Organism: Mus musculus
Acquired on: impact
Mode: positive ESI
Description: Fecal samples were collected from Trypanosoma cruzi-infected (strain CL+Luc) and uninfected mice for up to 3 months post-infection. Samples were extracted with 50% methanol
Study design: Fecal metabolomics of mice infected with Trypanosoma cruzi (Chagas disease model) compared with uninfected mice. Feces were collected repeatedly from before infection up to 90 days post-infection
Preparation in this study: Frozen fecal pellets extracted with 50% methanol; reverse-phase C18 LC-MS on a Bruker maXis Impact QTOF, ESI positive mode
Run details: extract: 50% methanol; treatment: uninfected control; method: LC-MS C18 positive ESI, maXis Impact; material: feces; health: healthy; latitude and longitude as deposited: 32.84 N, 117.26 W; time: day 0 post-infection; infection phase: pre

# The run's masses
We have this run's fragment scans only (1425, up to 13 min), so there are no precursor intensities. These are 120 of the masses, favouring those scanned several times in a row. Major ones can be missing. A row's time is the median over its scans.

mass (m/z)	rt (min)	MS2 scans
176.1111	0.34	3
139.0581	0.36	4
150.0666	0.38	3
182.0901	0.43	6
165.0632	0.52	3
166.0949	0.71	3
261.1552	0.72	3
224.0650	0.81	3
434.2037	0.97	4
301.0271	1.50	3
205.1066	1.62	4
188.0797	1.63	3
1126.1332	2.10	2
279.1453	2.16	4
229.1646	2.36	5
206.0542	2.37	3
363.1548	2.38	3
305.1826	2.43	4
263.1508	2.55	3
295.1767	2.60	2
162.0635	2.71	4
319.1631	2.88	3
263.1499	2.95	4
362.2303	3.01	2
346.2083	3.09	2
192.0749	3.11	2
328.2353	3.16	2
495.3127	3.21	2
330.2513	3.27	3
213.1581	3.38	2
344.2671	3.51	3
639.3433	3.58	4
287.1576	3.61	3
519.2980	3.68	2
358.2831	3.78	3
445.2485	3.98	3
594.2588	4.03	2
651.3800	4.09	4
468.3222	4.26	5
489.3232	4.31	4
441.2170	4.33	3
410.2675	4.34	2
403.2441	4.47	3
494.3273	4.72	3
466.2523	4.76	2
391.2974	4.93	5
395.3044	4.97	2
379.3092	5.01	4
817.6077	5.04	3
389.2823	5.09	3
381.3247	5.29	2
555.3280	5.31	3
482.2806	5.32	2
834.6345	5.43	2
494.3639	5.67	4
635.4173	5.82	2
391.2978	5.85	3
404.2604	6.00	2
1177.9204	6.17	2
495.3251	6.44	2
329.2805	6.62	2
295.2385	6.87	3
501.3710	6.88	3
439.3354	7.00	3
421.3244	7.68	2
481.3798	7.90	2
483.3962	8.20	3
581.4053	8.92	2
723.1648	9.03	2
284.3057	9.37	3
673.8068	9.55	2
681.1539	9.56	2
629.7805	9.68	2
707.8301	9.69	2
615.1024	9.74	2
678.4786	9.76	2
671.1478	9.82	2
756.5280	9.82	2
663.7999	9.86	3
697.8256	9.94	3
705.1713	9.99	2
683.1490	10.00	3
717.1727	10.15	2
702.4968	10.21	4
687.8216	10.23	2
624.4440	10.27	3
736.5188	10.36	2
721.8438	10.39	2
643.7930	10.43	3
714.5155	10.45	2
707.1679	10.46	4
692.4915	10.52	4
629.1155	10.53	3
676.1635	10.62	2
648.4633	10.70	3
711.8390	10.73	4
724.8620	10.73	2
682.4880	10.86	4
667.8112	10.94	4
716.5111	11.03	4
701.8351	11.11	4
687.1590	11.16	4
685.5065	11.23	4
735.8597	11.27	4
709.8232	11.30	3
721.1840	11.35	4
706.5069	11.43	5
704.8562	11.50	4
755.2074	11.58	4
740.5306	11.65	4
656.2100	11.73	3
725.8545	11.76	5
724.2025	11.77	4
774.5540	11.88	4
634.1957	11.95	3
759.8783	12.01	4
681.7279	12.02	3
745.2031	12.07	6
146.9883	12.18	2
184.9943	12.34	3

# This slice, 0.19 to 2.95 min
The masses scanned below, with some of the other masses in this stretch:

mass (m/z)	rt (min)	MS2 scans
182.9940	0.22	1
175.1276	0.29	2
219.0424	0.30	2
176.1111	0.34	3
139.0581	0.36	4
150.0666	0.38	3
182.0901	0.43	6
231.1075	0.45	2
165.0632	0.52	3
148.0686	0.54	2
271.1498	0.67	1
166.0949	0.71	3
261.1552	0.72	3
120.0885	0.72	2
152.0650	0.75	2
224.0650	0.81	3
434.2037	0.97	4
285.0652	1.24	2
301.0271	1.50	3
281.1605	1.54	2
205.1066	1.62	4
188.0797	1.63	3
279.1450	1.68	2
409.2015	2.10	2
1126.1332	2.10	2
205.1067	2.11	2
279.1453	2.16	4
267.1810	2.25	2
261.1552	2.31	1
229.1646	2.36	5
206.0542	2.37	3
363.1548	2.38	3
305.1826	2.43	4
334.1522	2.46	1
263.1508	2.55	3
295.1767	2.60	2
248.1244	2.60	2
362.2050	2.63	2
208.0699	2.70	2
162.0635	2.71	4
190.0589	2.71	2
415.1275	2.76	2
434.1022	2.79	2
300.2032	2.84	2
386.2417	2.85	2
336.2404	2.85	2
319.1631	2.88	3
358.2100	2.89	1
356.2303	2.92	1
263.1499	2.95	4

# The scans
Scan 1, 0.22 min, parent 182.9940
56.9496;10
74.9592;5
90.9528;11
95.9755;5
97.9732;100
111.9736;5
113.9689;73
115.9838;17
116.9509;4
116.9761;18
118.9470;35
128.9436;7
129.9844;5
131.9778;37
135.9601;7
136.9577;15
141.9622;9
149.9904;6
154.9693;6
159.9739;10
Reads as inorganic or metal-containing ion. Estimated probability 0.80.

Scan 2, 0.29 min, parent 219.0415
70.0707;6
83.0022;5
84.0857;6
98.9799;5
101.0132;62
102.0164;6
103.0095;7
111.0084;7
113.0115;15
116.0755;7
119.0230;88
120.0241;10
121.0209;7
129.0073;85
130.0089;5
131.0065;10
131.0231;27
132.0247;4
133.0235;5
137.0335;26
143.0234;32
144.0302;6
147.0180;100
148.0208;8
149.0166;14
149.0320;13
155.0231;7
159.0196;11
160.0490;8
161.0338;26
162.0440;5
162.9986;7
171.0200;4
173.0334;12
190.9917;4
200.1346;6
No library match. No confident formula. Losses from the precursor: C2H4O2 to 159.0196.

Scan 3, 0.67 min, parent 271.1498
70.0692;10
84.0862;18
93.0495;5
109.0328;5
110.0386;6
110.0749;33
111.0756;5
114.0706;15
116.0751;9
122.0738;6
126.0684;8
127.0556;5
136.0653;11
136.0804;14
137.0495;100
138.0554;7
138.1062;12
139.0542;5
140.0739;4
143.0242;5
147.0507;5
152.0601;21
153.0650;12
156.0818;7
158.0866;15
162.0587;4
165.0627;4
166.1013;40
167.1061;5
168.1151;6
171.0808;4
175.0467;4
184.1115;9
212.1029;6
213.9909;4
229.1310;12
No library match. No confident formula.

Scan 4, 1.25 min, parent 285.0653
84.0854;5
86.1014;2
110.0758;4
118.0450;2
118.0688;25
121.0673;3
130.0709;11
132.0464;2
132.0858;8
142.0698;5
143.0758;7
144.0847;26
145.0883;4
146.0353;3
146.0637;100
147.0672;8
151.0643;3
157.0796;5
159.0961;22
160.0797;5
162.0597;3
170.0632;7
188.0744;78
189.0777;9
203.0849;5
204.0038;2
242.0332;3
Ion formula probably C11H14N2O5P+. Much of the strong signal is not assigned to this ion.

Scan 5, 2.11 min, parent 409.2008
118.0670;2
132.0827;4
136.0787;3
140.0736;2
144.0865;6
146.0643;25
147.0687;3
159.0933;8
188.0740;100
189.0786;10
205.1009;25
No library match. Candidate ion formulas, none certain: C17H33N2O7S+ 0.11.

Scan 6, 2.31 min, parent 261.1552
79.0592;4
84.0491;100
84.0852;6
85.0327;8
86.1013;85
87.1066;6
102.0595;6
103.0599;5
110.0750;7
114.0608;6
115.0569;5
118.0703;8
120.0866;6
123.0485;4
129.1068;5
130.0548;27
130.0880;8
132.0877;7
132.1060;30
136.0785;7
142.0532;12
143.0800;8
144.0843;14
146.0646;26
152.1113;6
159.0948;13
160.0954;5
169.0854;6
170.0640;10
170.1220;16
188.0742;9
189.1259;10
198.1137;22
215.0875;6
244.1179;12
Ion formula probably C10H21N4O4+. The call may need more than this one scan. Much of the strong signal is not assigned to this ion.

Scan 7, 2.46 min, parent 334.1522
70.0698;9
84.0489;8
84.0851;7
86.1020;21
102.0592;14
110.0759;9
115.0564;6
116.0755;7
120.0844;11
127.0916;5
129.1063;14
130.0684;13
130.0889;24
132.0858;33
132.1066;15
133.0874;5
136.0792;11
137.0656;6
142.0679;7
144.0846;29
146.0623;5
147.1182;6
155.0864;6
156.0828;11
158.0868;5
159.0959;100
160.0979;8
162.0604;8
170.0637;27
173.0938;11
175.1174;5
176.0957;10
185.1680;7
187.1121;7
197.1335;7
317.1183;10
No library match. No confident formula.

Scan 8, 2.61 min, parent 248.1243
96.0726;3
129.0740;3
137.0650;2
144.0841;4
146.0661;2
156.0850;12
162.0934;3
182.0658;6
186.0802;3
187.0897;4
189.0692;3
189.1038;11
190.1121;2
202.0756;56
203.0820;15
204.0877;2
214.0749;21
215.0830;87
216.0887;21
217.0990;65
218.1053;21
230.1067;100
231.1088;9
Reads as metal adduct ion. Estimated probability 0.51.

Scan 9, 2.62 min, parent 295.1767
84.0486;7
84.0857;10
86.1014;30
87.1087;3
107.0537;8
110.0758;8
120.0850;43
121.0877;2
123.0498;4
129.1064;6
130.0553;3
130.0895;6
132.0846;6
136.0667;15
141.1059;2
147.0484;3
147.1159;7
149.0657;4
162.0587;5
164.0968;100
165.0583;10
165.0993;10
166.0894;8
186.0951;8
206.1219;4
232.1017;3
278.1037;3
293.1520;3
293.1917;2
Ion formula probably C14H23N4O3+. The call may need more than this one scan. Estimated probability 0.54.

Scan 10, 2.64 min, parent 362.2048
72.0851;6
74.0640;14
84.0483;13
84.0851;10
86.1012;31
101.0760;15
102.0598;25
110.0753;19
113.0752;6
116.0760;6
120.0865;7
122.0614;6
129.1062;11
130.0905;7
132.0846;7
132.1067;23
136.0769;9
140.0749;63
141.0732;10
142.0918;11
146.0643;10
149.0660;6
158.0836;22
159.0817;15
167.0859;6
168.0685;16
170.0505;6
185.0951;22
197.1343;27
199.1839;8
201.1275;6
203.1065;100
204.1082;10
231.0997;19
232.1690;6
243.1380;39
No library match. No confident formula.

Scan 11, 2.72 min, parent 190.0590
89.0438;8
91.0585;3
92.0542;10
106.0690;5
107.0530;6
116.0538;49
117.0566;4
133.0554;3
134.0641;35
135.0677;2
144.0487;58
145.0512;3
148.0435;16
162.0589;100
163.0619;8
Likely aluminium adduct ion: AlC10H11O2+. Estimated probability 0.58.

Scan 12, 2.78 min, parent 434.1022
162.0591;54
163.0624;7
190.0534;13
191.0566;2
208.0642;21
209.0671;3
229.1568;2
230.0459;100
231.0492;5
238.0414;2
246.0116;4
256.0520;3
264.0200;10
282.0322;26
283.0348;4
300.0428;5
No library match. Candidate ion formulas, none certain: C19H20N3O7S+ 0.24.

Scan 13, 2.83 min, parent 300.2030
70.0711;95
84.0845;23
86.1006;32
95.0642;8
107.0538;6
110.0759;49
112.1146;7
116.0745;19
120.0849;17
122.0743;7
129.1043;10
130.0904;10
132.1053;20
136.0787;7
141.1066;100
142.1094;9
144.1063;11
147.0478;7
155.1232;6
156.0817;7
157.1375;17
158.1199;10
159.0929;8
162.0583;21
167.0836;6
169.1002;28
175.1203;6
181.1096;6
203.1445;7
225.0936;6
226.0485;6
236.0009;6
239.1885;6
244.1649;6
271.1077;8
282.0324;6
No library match. No confident formula.

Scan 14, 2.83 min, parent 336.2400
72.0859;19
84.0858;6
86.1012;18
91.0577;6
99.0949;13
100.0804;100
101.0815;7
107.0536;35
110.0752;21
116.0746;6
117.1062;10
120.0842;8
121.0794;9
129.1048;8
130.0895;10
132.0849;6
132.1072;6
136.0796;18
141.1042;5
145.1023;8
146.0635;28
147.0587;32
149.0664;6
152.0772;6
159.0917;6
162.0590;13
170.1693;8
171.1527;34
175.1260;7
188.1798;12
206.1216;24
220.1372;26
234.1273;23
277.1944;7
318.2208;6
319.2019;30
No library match. No confident formula.

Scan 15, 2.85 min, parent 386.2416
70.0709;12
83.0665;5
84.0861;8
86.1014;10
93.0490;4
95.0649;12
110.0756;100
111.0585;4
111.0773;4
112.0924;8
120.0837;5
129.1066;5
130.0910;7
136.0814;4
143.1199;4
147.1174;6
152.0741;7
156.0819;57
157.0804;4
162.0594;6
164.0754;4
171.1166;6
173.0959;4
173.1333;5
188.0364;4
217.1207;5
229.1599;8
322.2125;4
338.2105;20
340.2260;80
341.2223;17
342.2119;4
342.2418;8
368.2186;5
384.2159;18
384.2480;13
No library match. No confident formula. Losses from the precursor: CH3NO to 341.2223.

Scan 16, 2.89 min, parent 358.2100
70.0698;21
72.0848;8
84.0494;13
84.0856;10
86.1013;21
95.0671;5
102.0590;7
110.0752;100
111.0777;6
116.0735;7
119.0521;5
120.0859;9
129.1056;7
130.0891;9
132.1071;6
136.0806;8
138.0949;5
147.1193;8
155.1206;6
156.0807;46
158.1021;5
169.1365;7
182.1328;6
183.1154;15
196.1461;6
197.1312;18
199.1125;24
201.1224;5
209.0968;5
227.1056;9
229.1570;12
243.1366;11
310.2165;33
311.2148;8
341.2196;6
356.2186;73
Ion formula probably C18H29N3NaO3+. This ion alone may not settle the call. Much of the strong signal is not assigned to this ion.

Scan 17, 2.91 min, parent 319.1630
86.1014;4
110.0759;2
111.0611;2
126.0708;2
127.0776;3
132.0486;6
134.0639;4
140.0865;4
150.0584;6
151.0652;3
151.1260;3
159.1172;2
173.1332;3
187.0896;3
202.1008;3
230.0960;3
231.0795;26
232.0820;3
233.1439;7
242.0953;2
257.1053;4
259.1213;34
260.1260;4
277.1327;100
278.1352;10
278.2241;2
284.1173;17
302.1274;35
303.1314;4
Reads as metal adduct ion. Estimated probability 0.55.

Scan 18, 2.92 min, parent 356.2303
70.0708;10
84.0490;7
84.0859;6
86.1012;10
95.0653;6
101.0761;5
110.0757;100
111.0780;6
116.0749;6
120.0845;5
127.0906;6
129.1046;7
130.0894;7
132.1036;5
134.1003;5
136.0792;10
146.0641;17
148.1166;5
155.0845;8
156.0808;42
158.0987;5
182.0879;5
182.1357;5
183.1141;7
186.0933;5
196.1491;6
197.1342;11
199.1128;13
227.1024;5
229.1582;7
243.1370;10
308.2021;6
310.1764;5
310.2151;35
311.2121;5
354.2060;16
Ion formula probably C15H34NO8+. The call may need more than this one scan. Much of the strong signal is not assigned to this ion.

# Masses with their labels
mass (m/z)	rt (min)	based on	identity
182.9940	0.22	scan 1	probably an inorganic or metal-containing ion
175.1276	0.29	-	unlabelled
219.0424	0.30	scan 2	unlabelled
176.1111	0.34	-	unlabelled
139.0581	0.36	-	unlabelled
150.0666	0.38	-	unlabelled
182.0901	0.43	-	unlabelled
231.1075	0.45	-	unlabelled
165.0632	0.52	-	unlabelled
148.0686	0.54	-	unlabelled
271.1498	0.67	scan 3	unlabelled
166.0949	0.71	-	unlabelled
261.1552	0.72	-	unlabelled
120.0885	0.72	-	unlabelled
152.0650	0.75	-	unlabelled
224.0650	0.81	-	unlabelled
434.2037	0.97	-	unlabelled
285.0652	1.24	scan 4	tentatively C11H14N2O5P+ (the spectrum may be mixed)
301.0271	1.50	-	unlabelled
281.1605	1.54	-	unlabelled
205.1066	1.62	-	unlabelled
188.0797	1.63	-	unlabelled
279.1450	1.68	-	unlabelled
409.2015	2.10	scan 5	unlabelled
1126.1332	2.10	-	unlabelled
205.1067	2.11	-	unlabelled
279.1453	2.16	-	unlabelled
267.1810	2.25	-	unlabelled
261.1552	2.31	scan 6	tentatively C10H21N4O4+ (the spectrum may be mixed)
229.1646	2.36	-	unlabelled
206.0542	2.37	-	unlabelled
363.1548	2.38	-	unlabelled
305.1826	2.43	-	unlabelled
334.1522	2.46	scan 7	unlabelled
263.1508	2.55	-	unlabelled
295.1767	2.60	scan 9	tentatively C14H23N4O3+
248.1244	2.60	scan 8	probably a metal adduct ion
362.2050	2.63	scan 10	unlabelled
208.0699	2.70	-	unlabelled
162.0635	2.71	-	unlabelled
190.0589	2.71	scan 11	probably an aluminium adduct ion
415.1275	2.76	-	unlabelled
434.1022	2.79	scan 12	unlabelled
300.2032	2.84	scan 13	unlabelled
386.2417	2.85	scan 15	unlabelled
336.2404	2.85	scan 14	unlabelled
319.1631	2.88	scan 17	probably a metal adduct ion
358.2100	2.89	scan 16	tentatively C18H29N3NaO3+ (the spectrum may be mixed)
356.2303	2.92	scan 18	tentatively C15H34NO8+ (the spectrum may be mixed)
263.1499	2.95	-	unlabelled